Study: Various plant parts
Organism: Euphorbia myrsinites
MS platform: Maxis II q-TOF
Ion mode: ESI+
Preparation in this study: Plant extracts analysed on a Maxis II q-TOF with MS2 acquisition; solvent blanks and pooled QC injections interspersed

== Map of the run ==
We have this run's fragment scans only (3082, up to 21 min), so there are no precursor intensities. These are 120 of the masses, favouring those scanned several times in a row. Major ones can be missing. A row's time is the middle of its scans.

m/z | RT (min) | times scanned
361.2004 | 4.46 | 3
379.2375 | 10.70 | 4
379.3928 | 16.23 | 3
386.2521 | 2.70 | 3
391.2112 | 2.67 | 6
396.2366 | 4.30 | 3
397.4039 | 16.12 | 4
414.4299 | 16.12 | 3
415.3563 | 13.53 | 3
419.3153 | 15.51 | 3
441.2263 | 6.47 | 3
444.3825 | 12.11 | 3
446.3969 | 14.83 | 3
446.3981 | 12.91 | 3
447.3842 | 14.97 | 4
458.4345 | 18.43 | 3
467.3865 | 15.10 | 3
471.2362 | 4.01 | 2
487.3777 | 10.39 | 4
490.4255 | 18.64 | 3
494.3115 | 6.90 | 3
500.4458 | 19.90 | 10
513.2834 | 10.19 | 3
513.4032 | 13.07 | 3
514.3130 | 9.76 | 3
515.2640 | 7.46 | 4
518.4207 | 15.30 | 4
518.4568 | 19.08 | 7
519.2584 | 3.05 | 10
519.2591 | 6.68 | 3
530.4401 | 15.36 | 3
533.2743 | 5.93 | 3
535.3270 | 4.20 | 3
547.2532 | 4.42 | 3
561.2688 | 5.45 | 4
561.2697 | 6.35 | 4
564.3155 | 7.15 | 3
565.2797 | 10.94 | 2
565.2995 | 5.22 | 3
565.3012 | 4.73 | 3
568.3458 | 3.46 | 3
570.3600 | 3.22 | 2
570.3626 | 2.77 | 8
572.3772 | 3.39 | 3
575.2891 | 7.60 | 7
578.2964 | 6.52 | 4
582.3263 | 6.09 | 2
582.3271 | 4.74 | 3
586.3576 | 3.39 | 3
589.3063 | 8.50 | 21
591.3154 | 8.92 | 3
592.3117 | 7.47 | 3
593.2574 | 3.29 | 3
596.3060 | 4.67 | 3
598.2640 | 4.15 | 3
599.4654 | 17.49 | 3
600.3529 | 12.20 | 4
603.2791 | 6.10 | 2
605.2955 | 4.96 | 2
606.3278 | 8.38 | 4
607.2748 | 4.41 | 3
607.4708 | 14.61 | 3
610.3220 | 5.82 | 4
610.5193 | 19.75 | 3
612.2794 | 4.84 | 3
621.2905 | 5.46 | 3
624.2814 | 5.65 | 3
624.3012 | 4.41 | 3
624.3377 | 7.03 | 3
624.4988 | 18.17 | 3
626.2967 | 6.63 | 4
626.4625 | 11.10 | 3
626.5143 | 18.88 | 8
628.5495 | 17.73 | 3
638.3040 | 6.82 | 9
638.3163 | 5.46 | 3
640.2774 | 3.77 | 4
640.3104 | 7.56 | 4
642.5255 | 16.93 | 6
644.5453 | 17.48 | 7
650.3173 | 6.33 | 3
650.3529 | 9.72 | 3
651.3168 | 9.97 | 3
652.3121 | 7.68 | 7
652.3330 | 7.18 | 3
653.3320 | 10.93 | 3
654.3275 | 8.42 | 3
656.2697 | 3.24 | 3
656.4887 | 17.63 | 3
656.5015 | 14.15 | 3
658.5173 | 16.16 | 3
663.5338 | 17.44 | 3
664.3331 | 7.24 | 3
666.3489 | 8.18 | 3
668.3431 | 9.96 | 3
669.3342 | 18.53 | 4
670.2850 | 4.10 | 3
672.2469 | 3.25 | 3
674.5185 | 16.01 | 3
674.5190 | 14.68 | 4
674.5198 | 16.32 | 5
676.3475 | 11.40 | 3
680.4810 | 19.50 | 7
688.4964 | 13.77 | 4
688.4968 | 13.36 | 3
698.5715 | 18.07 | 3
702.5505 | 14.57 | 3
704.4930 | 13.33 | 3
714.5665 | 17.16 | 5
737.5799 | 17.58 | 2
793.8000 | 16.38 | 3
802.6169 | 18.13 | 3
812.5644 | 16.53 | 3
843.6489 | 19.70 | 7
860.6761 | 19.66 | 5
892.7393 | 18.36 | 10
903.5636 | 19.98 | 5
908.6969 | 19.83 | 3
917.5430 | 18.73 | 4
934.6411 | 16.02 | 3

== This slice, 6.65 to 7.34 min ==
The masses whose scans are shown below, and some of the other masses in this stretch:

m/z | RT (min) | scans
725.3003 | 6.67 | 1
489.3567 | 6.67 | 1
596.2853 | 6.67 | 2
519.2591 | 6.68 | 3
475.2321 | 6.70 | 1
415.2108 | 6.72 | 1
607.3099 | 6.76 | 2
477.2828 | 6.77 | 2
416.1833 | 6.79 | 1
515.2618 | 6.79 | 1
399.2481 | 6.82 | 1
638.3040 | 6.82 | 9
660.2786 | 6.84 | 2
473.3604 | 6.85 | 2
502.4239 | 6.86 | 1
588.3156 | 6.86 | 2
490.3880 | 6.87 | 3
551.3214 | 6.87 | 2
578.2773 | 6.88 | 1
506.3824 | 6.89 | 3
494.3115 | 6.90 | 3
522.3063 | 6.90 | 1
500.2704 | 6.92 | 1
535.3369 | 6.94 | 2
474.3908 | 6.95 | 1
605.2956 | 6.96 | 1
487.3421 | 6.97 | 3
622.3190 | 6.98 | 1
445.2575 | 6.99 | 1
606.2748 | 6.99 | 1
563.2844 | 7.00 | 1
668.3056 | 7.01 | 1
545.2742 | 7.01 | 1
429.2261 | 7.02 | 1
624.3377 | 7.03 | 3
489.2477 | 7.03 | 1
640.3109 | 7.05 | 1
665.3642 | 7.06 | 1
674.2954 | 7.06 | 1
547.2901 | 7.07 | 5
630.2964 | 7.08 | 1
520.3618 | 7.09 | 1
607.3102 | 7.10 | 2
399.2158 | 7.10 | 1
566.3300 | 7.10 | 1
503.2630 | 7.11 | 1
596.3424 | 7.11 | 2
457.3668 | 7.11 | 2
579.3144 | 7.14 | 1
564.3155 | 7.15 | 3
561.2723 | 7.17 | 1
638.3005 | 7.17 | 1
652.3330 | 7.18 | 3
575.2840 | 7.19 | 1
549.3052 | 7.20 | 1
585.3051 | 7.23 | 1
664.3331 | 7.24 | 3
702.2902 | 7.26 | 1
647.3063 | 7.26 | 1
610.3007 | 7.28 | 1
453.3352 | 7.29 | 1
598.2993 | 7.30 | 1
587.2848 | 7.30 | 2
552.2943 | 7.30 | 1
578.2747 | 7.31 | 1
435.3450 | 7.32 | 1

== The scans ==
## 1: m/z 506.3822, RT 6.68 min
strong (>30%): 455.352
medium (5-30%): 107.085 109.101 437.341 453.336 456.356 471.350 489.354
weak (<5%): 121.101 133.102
Tentative composition C30H52NO5+. This scan alone may not settle the call.

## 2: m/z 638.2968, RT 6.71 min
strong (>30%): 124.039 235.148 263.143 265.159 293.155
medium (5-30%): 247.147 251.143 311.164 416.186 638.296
Tentative composition C35H44NO10+. Estimated probability 0.79.
Peak formulas, by exact mass:
  638.296 C35H44NO10+ (precursor)
  416.186 C26H26NO4+
  311.164 C20H23O3+
  265.159 C19H21O+
  263.143 C19H19O+
  251.143 C18H19O+
  247.147 C19H19+
  235.148 C18H19+
  124.039 C6H6NO2+

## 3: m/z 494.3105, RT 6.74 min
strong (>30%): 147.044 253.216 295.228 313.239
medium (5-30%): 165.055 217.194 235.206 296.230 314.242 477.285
Ion formula C27H44NO7+; adduct and structure open. Estimated probability 0.94.
Peak formulas, by exact mass:
  477.285 C27H41O7+ (loss of NH3)
  313.239 C21H31NO+•
  295.228 C21H29N+•
  253.216 C16H29O2+
  235.206 C16H27O+
  217.194 C16H25+
  165.055 C9H9O3+

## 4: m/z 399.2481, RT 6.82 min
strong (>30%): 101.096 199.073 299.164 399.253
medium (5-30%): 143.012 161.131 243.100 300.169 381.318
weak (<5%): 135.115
Small ions: 101.096 C6H13O+. No formula scored well. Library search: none.

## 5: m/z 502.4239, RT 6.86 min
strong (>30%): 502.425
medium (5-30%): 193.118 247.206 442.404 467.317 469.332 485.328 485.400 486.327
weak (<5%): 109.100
Tentative composition C32H56NO3+.

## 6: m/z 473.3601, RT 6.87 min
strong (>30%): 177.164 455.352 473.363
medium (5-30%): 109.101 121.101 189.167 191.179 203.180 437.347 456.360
Tentative composition C30H49O4+. This scan alone may not settle the call. Estimated probability 0.72.
Peak formulas, by exact mass:
  473.363 C30H49O4+ (precursor)
  456.360 C30H48O3+•
  455.352 C30H47O3+ (loss of H2O)
  191.179 C14H23+
  109.101 C8H13+

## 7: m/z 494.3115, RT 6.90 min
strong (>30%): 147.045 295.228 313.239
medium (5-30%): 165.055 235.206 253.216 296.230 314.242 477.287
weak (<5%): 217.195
Ion formula C27H44NO7+; adduct and structure open. Estimated probability 0.94.
Peak formulas, by exact mass:
  313.239 C21H31NO+•
  295.228 C21H29N+•
  253.216 C16H29O2+
  235.206 C16H27O+
  217.195 C16H25+

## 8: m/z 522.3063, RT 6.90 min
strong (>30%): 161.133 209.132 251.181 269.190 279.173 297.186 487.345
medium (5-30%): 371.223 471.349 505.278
Tentative composition C28H44NO8+. Estimated probability 0.57.
Peak formulas, by exact mass:
  505.278 C28H41O8+ (loss of NH3)
  371.223 C26H29NO+•
  279.173 C20H23O+
  269.190 C19H25O+
  209.132 C16H17+

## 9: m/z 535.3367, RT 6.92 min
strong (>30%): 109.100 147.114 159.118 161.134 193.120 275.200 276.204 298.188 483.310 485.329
Tentative composition C29H47N2O7+. This ion alone may not settle the call.

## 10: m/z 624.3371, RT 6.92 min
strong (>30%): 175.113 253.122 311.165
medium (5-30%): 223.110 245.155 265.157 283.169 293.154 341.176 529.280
Ion formula C32H50NO11+; adduct and structure open. Estimated probability 0.91.
Peak formulas, by exact mass:
  529.280 C30H41O8+
  341.176 C24H23NO+•
  311.165 C23H21N+•
  293.154 C20H21O2+
  283.169 C19H23O2+
  265.157 C19H21O+
  253.122 C17H17O2+
  223.110 C16H15O+

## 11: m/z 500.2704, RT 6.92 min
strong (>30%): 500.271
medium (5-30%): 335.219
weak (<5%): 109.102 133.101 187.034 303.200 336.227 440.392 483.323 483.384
Small ions: 109.102 C8H13+. No formula scored well. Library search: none.

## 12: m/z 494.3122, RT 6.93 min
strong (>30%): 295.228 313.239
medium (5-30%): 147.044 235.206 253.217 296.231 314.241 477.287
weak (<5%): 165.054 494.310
Ion formula C27H44NO7+; adduct and structure open. Estimated probability 0.94.
Peak formulas, by exact mass:
  494.310 C27H44NO7+ (precursor)
  313.239 C21H31NO+•
  295.228 C21H29N+•
  147.044 C9H7O2+

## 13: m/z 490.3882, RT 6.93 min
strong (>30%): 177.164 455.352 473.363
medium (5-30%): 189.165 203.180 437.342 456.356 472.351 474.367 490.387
Likely formula C30H48O4 ([M+NH4]+, ion C30H52NO4+). Estimated probability 0.97.
Peak formulas, by exact mass:
  490.387 C30H52NO4+ (precursor)
  473.363 C30H49O4+ (loss of NH3)
  472.351 C30H48O4+•
  455.352 C30H47O3+ (loss of H2O + NH3)
  203.180 C15H23+

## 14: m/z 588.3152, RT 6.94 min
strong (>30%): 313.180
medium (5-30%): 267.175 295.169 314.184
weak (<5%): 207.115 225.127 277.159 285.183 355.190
Tentative composition C32H46NO9+. Estimated probability 0.66.
Peak formulas, by exact mass:
  313.180 C20H25O3+
  295.169 C20H23O2+
  277.159 C20H21O+
  267.175 C19H23O+

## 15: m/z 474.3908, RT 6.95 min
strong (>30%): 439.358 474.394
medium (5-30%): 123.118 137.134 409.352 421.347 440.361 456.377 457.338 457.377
Likely formula C30H48O3 ([M+NH4]+, ion C30H52NO3+). This scan alone may not settle the call. Estimated probability 0.81.
Peak formulas, by exact mass:
  474.394 C30H52NO3+ (precursor)
  439.358 C30H47O2+ (loss of H2O + NH3)

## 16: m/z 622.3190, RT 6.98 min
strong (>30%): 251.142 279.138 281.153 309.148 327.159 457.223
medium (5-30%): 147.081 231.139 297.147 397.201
Tentative composition C32H48NO11+. Estimated probability 0.54.
Peak formulas, by exact mass:
  397.201 C24H29O5+
  327.159 C20H23O4+
  309.148 C20H21O3+
  297.147 C19H21O3+
  281.153 C19H21O2+
  279.138 C19H19O2+
  251.142 C18H19O+

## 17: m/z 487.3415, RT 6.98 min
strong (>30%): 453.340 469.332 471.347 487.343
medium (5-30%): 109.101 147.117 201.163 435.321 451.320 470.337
Neutral losses: 2 H2O to 451.320. Small ions: 147.117 C11H15+, 109.101 C8H13+. No formula scored well. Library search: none.

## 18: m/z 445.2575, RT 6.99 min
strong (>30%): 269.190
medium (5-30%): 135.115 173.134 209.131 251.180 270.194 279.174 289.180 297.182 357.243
Likely formula C26H36O6 ([M+H]+, ion C26H37O6+). Estimated probability 0.85. Class: Prenol lipids.
Peak formulas, by exact mass:
  357.243 C23H33O3+ (loss of C3H4O3)
  297.182 C20H25O2+ (loss of C6H12O4)
  289.180 C18H25O3+ (loss of C8H12O3)
  279.174 C20H23O+ (loss of C6H14O5)
  269.190 C19H25O+ (loss of C7H12O5)
  209.131 C16H17+

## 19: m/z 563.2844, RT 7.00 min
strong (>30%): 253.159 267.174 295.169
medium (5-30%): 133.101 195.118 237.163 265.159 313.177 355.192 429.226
Likely formula C30H42O10 ([M+H]+, ion C30H43O10+). Estimated probability 0.92.
Peak formulas, by exact mass:
  429.226 C25H33O6+ (loss of C5H10O4)
  313.177 C20H25O3+
  295.169 C20H23O2+
  267.174 C19H23O+
  265.159 C19H21O+
  253.159 C18H21O+
  237.163 C18H21+
Chance of each structure for C30H42O10 [M+H]+:
  CCC(=O)OC1C(C)CC2(OC(C)=O)C(=O)C3(C)OCC4(C(OC(=O)CC)CC5C(C34)C5(C)C)C(OC(C)=O)C12 (in silico) 0.12
  none of these 0.88

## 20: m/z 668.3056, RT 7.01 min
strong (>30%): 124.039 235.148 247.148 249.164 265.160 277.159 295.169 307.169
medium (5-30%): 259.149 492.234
Candidate ion formulas, none certain: C31H51NNaO11S+, score 0.14. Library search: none.

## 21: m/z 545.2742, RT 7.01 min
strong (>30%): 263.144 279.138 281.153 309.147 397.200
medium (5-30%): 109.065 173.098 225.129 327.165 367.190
Tentative composition C30H41O9+. This ion alone may not settle the call. Estimated probability 0.86.
Peak formulas, by exact mass:
  397.200 C24H29O5+ (loss of C6H12O4)
  367.190 C23H27O4+ (loss of C7H14O5)
  327.165 C13H27O9+
  309.147 C20H21O3+
  281.153 C19H21O2+
  279.138 C19H19O2+
  109.065 C7H9O+

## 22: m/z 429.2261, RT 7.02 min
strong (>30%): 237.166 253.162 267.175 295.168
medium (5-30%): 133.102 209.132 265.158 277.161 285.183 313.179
Ion formula C25H33O6+; adduct and structure open. Estimated probability 0.97.
Peak formulas, by exact mass:
  313.179 C20H25O3+ (loss of C5H8O3)
  295.168 C20H23O2+ (loss of C5H10O4)
  285.183 C19H25O2+ (loss of C6H8O4)
  265.158 C19H21O+ (loss of C6H12O5)
  253.162 C11H25O6+ (loss of C14H8)
  209.132 C16H17+

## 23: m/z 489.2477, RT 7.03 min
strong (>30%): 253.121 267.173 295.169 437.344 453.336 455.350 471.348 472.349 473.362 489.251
Ion formula C27H37O8+; adduct and structure open.

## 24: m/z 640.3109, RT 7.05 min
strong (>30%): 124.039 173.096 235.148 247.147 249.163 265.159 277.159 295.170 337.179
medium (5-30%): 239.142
Tentative composition C35H46NO10+. Estimated probability 0.64.
Peak formulas, by exact mass:
  337.179 C22H25O3+
  277.159 C20H21O+
  265.159 C19H21O+
  249.163 C19H21+
  247.147 C19H19+
  239.142 C17H19O+
  235.148 C18H19+
  173.096 C12H13O+
  124.039 C6H6NO2+

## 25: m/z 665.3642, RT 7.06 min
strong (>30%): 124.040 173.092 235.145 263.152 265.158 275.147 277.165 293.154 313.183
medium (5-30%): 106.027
Tentative composition C34H53N2O11+. This ion alone may not settle the call.

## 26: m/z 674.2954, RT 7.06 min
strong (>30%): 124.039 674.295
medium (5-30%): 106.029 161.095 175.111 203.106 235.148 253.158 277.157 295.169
Tentative composition C38H44NO10+. Estimated probability 0.81.
Peak formulas, by exact mass:
  674.295 C38H44NO10+ (precursor)
  295.169 C20H23O2+
  277.157 C20H21O+
  253.158 C18H21O+
  235.148 C18H19+
  203.106 C13H15O2+
  175.111 C12H15O+
  161.095 C11H13O+
  124.039 C6H6NO2+

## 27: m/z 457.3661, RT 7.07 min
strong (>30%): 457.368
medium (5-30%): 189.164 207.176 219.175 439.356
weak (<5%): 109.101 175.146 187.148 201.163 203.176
Ion formula C30H49O3+; adduct and structure open.

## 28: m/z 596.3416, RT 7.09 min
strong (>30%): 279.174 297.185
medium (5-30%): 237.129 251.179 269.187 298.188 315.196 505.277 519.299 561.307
Likely formula C31H46O10 ([M+NH4]+, ion C31H50NO10+).

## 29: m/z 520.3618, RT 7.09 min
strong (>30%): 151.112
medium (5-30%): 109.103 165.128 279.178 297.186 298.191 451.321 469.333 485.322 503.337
Tentative composition C30H50NO6+. Estimated probability 0.81.
Peak formulas, by exact mass:
  503.337 C30H47O6+ (loss of NH3)
  485.322 C30H45O5+ (loss of H2O + NH3)
  298.191 C20H26O2+•
  279.178 C13H27O6+
  151.112 C10H15O+

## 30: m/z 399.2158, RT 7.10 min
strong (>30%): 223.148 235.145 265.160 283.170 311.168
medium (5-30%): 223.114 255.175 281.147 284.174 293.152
Ion formula C24H31O5+; adduct and structure open. This scan alone may not settle the call.

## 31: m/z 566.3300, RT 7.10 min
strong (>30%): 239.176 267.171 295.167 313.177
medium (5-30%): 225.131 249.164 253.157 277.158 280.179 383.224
Likely formula C30H44O9 ([M+NH4]+, ion C30H48NO9+). Estimated probability 0.75.
Peak formulas, by exact mass:
  383.224 C17H35O9+ (loss of C13H13N)
  313.177 C20H25O3+
  295.167 C20H23O2+
  280.179 C20H24O+•
  277.158 C20H21O+
  253.157 C18H21O+
  249.164 C19H21+
  225.131 C9H21O6+
Chance of each structure for C30H44O9 [M+NH4]+:
  C=CC(C)=CCC1(C)C(C)C(OC(=O)CCC)C(O)C23C(=CC(O)CC12)C(OC(=O)CCC)OC3OC(C)=O 0.13
  C=CC(C)=CCC1(C)C(C)C(O)C(OC(C)=O)C23C(=CC(O)CC12)C(OC(=O)CCC)OC3OC(=O)CCC 0.03
  none of these 0.84

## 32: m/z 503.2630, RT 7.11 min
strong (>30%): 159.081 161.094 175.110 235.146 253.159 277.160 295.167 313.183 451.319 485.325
No formula scored well. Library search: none.

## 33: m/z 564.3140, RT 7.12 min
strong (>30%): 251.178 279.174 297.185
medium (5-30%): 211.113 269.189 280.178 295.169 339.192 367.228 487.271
Likely formula C30H42O9 ([M+NH4]+, ion C30H46NO9+). Estimated probability 0.98. Class: Prenol lipids.
Peak formulas, by exact mass:
  367.228 C27H29N+•
  339.192 C22H27O3+
  297.185 C20H25O2+
  295.169 C20H23O2+
  279.174 C20H23O+
  269.189 C19H25O+
  251.178 C19H23+

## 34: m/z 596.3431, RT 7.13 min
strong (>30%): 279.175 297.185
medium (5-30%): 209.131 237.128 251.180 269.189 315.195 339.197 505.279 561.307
Likely formula C31H46O10 ([M+NH4]+, ion C31H50NO10+). Estimated probability 0.99.
Peak formulas, by exact mass:
  561.307 C31H45O9+ (loss of H2O + NH3)
  505.279 C28H41O8+ (loss of C3H9NO2)
  315.195 C20H27O3+
  297.185 C20H25O2+
  269.189 C19H25O+
  237.128 C17H17O+
  209.131 C16H17+

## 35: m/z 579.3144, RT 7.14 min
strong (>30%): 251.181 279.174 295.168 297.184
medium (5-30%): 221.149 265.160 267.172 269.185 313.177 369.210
Appears at about the same time as scan 28, and together they fit one molecule, C31H46O10, as [M+NH4]+ there and [M+H]+ here. That would make the ion C31H47O10+.
Peak formulas, by exact mass:
  369.210 C16H33O9+
  313.177 C20H25O3+
  297.184 C20H25O2+
  295.168 C20H23O2+
  279.174 C20H23O+
  267.172 C19H23O+

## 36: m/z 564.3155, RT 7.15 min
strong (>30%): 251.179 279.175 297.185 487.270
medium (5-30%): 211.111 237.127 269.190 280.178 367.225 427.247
Likely formula C30H42O9 ([M+NH4]+, ion C30H46NO9+). Estimated probability 0.99. Class: Prenol lipids.
Peak formulas, by exact mass:
  427.247 C26H35O5+ (loss of C4H11NO4)
  367.225 C24H31O3+ (loss of C6H15NO6)
  297.185 C20H25O2+
  279.175 C20H23O+
  269.190 C19H25O+
  251.179 C19H23+
  237.127 C17H17O+
  211.111 C15H15O+

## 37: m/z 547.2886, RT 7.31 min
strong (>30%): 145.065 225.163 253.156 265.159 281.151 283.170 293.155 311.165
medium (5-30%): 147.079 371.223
Tentative composition C30H43O9+. This scan alone may not settle the call. Estimated probability 0.73.
Peak formulas, by exact mass:
  311.165 C20H23O3+
  281.151 C19H21O2+
  265.159 C19H21O+
  253.156 C18H21O+
  225.163 C17H21+
  147.079 C10H11O+
  145.065 C10H9O+

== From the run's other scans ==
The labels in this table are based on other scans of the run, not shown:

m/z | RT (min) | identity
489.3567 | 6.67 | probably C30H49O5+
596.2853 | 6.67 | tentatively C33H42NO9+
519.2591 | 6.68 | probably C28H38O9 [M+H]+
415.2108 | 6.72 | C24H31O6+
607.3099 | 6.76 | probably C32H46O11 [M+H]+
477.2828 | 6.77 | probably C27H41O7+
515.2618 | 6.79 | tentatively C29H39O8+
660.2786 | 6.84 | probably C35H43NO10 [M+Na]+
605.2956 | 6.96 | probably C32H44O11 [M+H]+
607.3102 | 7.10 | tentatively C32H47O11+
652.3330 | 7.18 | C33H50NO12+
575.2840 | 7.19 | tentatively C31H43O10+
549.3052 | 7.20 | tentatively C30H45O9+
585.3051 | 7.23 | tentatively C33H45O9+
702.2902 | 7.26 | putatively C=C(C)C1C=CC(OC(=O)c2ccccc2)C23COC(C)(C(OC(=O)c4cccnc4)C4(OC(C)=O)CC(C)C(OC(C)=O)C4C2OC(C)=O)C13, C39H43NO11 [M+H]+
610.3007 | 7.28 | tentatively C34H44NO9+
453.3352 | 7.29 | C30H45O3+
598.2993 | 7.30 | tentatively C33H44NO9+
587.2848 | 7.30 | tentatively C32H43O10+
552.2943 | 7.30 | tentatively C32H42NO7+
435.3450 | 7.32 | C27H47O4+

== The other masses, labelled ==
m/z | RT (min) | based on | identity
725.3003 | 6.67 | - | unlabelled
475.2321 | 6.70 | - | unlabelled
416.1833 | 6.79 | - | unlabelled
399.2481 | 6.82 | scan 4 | unlabelled
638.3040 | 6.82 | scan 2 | tentatively C35H44NO10+
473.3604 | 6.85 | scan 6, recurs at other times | tentatively C30H49O4+ (perhaps background, or a peak's tail)
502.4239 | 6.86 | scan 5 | tentatively C32H56NO3+
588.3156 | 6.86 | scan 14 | tentatively C32H46NO9+
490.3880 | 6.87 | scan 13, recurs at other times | probably C30H48O4 [M+NH4]+ (perhaps background, or a peak's tail)
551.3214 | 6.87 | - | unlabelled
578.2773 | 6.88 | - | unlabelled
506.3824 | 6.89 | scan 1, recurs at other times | tentatively C30H52NO5+ (perhaps background, or a peak's tail)
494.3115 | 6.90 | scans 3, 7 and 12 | C27H44NO7+
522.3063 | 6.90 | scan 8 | tentatively C28H44NO8+
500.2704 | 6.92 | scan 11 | unlabelled
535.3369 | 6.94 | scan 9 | tentatively C29H47N2O7+
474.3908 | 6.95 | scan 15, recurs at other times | probably C30H48O3 [M+NH4]+ (perhaps background, or a peak's tail)
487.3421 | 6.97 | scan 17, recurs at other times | unlabelled (perhaps background, or a peak's tail)
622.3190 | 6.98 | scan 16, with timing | probably [M+NH4]+ of the molecule that gives 605.2956 (C32H44O11)
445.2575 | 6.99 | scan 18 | probably C26H36O6 [M+H]+
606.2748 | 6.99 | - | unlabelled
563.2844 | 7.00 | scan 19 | probably C30H42O10 [M+H]+
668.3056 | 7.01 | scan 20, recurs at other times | unlabelled (perhaps background, or a peak's tail)
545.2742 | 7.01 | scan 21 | tentatively C30H41O9+
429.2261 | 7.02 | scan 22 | C25H33O6+
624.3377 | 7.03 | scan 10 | C32H50NO11+
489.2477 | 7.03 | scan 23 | probably C27H37O8+
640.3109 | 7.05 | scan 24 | tentatively C35H46NO10+
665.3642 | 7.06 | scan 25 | tentatively C34H53N2O11+
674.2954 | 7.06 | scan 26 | tentatively C38H44NO10+
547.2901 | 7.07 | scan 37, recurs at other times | tentatively C30H43O9+ (perhaps background, or a peak's tail)
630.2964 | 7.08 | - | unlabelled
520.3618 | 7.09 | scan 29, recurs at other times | tentatively C30H50NO6+ (perhaps background, or a peak's tail)
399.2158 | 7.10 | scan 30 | probably C24H31O5+
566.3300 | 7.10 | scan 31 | probably C30H44O9 [M+NH4]+
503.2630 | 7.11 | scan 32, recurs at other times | unlabelled (perhaps background, or a peak's tail)
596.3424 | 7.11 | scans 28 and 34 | probably C31H46O10 [M+NH4]+
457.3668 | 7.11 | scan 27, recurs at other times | probably C30H49O3+ (perhaps background, or a peak's tail)
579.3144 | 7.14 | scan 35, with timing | probably [M+H]+ of the molecule that gives 596.3424 (C31H46O10)
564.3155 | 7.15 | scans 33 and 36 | probably C30H42O9 [M+NH4]+
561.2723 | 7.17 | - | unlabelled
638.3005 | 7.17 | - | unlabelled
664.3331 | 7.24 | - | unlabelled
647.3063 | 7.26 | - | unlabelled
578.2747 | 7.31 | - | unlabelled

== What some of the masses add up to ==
- At 6.96 min, 2 masses probably come from one molecule, C32H44O11: 605.2956 [M+H]+ and 622.3190 [M+NH4]+.
- At 7.11 min, 2 masses probably come from one molecule, C31H46O10: 596.3424 [M+NH4]+ and 579.3144 [M+H]+.